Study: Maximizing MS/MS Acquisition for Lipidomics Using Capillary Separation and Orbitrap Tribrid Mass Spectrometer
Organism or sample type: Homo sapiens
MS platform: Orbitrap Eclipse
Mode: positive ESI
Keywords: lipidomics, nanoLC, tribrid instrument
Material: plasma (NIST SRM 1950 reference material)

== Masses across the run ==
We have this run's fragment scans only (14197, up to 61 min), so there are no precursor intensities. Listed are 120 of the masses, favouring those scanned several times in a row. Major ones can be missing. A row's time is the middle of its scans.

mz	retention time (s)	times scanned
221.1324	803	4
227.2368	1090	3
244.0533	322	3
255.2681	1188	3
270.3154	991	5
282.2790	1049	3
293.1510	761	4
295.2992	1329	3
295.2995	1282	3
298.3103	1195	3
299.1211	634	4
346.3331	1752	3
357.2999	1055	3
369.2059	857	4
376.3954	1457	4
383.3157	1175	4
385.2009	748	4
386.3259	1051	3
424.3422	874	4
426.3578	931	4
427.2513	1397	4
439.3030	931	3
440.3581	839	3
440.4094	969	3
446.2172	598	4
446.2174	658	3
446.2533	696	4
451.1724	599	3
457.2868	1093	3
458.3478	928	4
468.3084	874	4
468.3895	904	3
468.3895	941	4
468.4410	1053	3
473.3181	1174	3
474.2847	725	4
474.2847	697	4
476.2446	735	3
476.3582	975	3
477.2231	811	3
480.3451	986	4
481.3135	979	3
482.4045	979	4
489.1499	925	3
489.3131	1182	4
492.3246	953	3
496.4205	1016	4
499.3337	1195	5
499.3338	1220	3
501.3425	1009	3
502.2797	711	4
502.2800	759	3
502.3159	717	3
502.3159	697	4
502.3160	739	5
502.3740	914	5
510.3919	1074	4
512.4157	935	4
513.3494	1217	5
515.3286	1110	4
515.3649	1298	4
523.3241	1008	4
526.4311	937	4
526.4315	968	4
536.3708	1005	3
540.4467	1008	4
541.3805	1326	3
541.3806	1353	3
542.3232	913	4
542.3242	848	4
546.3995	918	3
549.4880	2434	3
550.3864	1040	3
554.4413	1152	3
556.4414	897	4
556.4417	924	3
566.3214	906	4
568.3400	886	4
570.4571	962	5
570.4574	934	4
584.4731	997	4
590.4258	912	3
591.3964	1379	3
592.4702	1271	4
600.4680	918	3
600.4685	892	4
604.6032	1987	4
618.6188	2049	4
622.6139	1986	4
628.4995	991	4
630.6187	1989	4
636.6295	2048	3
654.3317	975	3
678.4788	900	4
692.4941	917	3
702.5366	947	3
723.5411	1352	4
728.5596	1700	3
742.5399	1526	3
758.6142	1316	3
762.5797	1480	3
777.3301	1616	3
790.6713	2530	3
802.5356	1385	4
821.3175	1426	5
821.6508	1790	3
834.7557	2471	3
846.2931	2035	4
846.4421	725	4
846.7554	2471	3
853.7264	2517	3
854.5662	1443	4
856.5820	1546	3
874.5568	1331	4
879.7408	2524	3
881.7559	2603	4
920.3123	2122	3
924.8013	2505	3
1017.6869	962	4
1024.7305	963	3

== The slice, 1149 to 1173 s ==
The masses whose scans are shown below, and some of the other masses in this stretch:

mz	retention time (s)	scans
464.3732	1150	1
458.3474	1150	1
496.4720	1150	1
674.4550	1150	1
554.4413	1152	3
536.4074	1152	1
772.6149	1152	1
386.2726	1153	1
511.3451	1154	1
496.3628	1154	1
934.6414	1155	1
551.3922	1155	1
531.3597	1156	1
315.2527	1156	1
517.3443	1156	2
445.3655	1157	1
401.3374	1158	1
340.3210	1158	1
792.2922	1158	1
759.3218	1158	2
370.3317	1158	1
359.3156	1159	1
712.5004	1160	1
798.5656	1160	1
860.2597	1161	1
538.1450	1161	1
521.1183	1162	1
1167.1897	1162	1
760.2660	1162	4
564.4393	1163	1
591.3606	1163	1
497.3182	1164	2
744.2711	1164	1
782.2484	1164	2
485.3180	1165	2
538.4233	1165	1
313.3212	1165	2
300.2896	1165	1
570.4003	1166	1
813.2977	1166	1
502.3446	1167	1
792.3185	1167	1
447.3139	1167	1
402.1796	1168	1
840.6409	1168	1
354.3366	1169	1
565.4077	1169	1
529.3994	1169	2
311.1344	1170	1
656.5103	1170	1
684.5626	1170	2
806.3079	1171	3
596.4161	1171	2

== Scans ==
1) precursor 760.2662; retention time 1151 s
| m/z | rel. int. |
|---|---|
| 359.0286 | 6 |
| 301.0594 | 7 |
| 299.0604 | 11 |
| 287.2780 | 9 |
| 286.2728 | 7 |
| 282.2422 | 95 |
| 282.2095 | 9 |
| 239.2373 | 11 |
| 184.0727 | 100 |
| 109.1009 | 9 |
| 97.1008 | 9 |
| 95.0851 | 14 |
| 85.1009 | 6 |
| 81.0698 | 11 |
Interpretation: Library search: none. Formula: undetermined. Small ions: 109.1009 C8H13+, 97.1008 C7H13+, 95.0851 C7H11+, 85.1009 C6H13+, 81.0698 C6H9+.

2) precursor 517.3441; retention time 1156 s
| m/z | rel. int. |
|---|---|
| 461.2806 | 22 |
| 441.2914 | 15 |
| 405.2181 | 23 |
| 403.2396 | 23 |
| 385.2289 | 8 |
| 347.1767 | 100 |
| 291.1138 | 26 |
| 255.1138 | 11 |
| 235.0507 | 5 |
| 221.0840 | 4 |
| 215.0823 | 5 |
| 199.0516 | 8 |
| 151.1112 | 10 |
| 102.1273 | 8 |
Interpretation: Tentative composition C31H50O4P+. (p = 0.55)

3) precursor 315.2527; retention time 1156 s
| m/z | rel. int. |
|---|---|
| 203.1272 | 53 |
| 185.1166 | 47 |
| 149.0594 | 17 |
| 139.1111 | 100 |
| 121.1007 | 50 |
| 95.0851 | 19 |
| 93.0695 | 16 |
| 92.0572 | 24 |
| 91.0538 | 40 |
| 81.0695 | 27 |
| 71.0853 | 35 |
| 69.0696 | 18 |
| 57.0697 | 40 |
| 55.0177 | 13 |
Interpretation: [M+H]+ of C18H34O4. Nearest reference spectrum Dibutyl sebacate, CCCCOC(=O)CCCCCCCCC(=O)OCCCC; the fit is partial, so an isomer is as likely. Class: Fatty Acyls.

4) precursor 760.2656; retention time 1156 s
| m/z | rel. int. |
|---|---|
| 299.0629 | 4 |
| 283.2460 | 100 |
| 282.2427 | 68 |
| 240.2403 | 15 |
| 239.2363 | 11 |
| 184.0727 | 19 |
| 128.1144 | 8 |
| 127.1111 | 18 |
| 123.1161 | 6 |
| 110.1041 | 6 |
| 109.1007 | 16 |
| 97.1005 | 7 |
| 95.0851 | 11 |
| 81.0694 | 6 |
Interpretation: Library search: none. Formula: undetermined. Small ions: 127.1111 C8H15O+, 109.1007 C8H13+, 97.1005 C7H13+, 95.0851 C7H11+, 81.0694 C6H9+.

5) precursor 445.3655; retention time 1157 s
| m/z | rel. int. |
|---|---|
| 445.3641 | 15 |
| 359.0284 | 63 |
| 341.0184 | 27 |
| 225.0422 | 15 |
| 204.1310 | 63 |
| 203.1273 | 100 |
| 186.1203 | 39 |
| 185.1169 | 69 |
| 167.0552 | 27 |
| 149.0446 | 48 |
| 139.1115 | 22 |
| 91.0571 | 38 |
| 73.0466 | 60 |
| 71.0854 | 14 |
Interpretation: Tentative composition C27H50NaO3+. This ion alone may not settle the call. Much of the strong signal is not assigned to this ion.

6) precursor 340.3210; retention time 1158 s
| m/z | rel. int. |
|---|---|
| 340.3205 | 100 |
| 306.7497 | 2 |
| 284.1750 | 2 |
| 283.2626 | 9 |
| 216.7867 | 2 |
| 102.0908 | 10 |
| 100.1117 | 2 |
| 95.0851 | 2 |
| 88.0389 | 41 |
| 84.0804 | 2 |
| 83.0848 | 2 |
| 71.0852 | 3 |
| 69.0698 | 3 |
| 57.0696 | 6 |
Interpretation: The ion is C21H42NO2+. (p = 0.99)

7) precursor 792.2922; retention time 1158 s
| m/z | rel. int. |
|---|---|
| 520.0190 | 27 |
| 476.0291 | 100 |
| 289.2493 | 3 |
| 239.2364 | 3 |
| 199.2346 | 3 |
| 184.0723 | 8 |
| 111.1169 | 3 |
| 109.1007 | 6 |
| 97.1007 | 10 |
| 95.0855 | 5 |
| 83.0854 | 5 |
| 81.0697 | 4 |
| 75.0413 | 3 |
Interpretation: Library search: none. Formula: undetermined. Small ions: 109.1007 C8H13+, 97.1007 C7H13+, 83.0854 C6H11+.

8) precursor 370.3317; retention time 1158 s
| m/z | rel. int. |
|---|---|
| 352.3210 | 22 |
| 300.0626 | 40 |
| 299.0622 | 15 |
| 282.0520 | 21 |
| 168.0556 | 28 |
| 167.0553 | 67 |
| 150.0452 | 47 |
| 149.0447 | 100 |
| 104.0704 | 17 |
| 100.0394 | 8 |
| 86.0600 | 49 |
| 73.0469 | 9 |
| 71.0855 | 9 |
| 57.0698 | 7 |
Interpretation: Fragment formulas: 352.3210 C22H42NO2+, 104.0704 C4H10NO2+, 86.0600 C4H8NO+. Likely formula C22H43NO3 ([M+H]+, ion C22H44NO3+). Much of the strong signal is not assigned to this ion.

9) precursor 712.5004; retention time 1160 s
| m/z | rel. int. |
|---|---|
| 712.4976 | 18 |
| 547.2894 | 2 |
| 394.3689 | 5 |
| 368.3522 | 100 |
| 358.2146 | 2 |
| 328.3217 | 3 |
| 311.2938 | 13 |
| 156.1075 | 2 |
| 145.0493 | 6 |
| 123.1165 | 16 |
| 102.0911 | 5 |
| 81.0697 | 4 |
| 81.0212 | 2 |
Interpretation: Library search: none. Ranked ion formulas (unconfirmed): C39H70NO10+, score 0.71. Under C39H70NO10+: fragments: 368.3522 C23H46NO2+, 123.1165 C9H15+.

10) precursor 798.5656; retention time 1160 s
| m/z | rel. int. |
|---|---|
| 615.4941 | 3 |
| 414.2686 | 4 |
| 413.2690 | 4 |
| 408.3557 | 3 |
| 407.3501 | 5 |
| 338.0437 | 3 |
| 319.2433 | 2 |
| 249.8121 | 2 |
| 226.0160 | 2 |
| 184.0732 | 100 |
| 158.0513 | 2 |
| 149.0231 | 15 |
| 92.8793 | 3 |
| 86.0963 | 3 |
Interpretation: Likely formula C44H80NO9P ([M+H]+, ion C44H81NO9P+). (p = 0.77) Likely class: Glycerophospholipids.

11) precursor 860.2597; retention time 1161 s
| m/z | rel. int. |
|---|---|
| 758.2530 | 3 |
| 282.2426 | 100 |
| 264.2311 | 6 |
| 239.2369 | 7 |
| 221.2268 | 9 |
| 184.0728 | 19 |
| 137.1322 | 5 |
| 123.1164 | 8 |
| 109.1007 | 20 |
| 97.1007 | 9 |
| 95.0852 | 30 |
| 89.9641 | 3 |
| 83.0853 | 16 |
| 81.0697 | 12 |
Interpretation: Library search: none. Formula: undetermined. Small ions: 109.1007 C8H13+, 97.1007 C7H13+, 95.0852 C7H11+, 83.0853 C6H11+, 81.0697 C6H9+.

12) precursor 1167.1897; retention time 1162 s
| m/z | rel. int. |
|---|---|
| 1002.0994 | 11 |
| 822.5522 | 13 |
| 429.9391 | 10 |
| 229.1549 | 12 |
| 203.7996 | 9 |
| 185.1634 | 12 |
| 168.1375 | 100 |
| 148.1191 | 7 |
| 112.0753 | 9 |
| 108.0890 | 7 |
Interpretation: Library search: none. Formula: undetermined. Small ions: 168.1375 C10H18NO+, 112.0753 C6H10NO+.

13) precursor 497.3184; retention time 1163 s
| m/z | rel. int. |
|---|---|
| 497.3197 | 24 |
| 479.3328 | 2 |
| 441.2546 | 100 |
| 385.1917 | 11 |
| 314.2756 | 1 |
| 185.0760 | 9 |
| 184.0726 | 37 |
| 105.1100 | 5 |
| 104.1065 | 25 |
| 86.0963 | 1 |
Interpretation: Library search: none. Formula: undetermined. Mass differences fit C4H8 to 441.2546. Small ions: 104.1065 C5H14NO+.

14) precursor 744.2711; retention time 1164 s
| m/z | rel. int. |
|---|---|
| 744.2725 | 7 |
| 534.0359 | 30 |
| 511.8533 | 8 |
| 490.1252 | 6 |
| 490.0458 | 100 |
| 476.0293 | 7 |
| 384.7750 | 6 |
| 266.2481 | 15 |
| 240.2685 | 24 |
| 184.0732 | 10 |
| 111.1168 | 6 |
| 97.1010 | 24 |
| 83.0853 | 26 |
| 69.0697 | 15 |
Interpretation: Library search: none. Ranked ion formulas (unconfirmed): C33H46NO18+, score 0.51. The first would be C33H42O18 as [M+NH4]+. Small ions: 111.1168 C8H15+, 97.1010 C7H13+, 83.0853 C6H11+, 69.0697 C5H9+.

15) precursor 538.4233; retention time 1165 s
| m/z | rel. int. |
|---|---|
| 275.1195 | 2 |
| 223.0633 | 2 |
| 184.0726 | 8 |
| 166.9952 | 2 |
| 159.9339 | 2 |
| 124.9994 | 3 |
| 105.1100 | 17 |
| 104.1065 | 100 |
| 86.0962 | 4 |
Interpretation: Fragment formulas: 184.0726 C5H15NO4P+, 104.1065 C5H14NO+. The ion is C28H61NO6P+. (p = 1.00)

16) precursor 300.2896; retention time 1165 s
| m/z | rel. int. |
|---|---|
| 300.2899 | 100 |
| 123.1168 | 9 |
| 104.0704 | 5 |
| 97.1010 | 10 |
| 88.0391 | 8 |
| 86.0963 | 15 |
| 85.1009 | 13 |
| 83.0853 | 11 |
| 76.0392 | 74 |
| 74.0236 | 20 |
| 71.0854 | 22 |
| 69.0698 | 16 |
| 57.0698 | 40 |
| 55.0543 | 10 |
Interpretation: Likely formula C18H37NO2 ([M+H]+, ion C18H38NO2+). (p = 0.96) Likely class: Carboxylic acids and derivatives.

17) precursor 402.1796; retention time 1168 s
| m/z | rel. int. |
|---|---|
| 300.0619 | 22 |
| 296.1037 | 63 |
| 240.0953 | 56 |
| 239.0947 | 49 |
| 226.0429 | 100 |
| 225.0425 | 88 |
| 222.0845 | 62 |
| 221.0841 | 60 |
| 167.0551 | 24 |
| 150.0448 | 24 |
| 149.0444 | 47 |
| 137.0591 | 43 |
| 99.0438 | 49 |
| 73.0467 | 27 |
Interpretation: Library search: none. Formula: undetermined. Small ions: 149.0444 C5H9O5+, 99.0438 C5H7O2+.

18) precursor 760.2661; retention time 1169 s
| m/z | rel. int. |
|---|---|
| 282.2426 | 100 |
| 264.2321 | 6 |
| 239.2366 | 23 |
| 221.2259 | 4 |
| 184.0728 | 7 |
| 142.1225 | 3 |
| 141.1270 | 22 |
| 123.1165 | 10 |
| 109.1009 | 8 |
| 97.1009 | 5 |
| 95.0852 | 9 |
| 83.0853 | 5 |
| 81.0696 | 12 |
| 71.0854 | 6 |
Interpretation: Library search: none. Formula: undetermined. Small ions: 141.1270 C9H17O+, 123.1165 C9H15+, 109.1009 C8H13+, 95.0852 C7H11+, 81.0696 C6H9+.

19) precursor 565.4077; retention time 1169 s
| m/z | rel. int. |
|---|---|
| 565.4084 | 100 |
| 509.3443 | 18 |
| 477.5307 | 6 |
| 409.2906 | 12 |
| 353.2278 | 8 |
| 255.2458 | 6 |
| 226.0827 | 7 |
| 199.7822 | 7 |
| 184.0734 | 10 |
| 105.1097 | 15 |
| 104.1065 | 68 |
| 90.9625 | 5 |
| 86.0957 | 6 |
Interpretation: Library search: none. Formula: undetermined. Mass differences fit C4H8 to 509.3443. Small ions: 104.1065 C5H14NO+, 86.0957 C5H12N+.

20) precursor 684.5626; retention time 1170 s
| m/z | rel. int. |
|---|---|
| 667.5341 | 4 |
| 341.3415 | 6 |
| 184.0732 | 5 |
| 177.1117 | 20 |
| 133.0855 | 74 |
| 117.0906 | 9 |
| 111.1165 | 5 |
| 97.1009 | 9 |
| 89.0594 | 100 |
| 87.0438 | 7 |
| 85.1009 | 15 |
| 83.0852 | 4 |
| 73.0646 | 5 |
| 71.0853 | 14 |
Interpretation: Tentatively CCCCCCCCCCCCCCCCCCOCCOCCOCCOCCOCCOCCOCCOCCOCCO or a related isomer (C36H74O10, [M+NH4]+). (p = 0.54) Likely class: Organooxygen compounds.

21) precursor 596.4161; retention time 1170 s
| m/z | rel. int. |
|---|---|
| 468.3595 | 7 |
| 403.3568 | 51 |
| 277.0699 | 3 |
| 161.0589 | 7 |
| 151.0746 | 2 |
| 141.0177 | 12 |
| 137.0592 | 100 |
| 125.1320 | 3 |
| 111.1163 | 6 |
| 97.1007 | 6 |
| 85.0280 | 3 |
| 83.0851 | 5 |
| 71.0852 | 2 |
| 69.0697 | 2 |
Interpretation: Fragments: 403.3568 C27H47O2+, 161.0589 C10H9O2+, 141.0177 C6H5O4+, 137.0592 C8H9O2+, 111.1163 C8H15+, 97.1007 C7H13+. Likely formula C33H54O8 ([M+NH4]+, ion C33H58NO8+). (p = 0.95)

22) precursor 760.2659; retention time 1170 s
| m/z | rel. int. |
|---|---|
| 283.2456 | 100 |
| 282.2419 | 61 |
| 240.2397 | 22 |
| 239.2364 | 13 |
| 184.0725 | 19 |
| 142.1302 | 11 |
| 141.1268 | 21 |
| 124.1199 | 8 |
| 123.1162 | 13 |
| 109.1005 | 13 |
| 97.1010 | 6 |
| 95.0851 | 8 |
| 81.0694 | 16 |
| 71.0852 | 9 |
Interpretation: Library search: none. Formula: undetermined. Small ions: 141.1268 C9H17O+, 123.1162 C9H15+, 109.1005 C8H13+, 81.0694 C6H9+, 71.0852 C5H11+.

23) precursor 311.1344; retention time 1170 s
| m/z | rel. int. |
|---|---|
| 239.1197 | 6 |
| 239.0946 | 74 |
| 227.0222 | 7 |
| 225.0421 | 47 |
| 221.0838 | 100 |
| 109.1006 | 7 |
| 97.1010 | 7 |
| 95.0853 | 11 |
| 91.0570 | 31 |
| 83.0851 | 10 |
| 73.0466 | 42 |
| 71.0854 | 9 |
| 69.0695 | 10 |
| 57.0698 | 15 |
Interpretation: Reads as siloxane background ion. (p = 0.95)

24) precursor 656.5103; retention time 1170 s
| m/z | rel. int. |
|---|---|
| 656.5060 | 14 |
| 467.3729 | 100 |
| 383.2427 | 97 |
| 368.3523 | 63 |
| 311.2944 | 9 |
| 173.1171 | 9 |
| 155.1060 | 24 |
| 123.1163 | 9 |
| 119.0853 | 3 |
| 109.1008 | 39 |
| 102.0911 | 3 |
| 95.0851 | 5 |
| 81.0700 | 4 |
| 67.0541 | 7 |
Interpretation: The ion is C37H70NO8+. (p = 0.99) Likely class: Glycerolipids.

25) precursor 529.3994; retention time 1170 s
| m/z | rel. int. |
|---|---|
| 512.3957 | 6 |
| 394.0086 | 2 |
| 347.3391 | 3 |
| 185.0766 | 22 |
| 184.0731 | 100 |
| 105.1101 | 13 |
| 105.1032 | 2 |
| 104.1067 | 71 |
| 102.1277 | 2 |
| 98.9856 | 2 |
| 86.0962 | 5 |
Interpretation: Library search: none. Ranked ion formulas (unconfirmed): C32H53N2O4+, score 0.40. Small ions: 104.1067 C5H14NO+.

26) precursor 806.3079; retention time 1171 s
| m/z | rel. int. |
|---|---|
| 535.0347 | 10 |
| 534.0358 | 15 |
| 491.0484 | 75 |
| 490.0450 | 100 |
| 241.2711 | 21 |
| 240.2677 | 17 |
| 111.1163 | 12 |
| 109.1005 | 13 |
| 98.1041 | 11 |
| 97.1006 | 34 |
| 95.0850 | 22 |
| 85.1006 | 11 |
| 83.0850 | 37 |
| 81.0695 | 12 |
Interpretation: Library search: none. Formula: undetermined. Small ions: 109.1005 C8H13+, 97.1006 C7H13+, 95.0850 C7H11+, 83.0850 C6H11+, 81.0695 C6H9+.

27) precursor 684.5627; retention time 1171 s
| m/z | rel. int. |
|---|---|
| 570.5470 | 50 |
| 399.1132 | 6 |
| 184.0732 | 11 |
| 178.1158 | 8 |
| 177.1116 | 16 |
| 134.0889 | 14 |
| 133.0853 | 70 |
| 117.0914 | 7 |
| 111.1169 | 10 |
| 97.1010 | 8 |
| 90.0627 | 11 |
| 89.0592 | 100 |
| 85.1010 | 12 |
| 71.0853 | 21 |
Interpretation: Tentatively CCCCCCCCCCCCCCCCCCOCCOCCOCCOCCOCCOCCOCCOCCOCCO or a related isomer (C36H74O10, [M+NH4]+). (p = 0.69) Likely class: Organooxygen compounds.

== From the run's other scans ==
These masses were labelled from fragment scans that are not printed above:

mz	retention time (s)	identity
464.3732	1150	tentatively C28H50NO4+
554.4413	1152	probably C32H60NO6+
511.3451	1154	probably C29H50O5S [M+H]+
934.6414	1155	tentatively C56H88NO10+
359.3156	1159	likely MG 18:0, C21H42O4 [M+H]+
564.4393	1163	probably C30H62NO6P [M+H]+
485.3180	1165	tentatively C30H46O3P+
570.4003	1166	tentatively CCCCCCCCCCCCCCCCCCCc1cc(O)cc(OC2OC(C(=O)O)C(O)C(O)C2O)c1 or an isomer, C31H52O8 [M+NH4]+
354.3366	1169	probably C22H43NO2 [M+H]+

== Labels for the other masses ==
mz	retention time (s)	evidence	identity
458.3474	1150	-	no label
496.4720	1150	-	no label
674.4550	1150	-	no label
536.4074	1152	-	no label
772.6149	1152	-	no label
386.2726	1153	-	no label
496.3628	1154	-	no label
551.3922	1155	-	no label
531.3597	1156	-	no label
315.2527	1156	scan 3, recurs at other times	tentatively Dibutyl sebacate or an isomer, C18H34O4 [M+H]+, usually a lab contaminant (perhaps background, or a peak's tail)
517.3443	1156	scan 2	tentatively C31H50O4P+
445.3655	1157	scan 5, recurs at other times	tentatively C27H50NaO3+ (the spectrum may be mixed) (perhaps background, or a peak's tail)
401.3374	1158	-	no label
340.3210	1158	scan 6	C21H42NO2+
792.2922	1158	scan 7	no label
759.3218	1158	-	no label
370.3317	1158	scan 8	probably C22H43NO3 [M+H]+ (the spectrum may be mixed)
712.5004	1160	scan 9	no label
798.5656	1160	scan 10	probably C44H80NO9P [M+H]+
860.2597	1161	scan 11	no label
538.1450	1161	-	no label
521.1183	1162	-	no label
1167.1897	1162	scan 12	no label
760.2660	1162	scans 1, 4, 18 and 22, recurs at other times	no label (perhaps background, or a peak's tail)
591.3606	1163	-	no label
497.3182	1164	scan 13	no label
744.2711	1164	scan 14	no label
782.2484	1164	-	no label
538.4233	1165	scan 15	C28H61NO6P+
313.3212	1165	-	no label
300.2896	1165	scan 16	probably C18H37NO2 [M+H]+
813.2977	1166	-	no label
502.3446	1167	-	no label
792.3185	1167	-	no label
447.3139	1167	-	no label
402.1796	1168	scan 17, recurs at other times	no label (perhaps background, or a peak's tail)
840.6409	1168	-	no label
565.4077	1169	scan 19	no label
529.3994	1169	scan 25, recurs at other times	no label (perhaps background, or a peak's tail)
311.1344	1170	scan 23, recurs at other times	probably a siloxane background ion (perhaps background, or a peak's tail)
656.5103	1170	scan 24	C37H70NO8+
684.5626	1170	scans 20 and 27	tentatively CCCCCCCCCCCCCCCCCCOCCOCCOCCOCCOCCOCCOCCOCCOCCO or an isomer, C36H74O10 [M+NH4]+, usually a lab contaminant
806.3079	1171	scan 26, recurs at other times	no label (perhaps background, or a peak's tail)
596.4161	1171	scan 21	probably C33H54O8 [M+NH4]+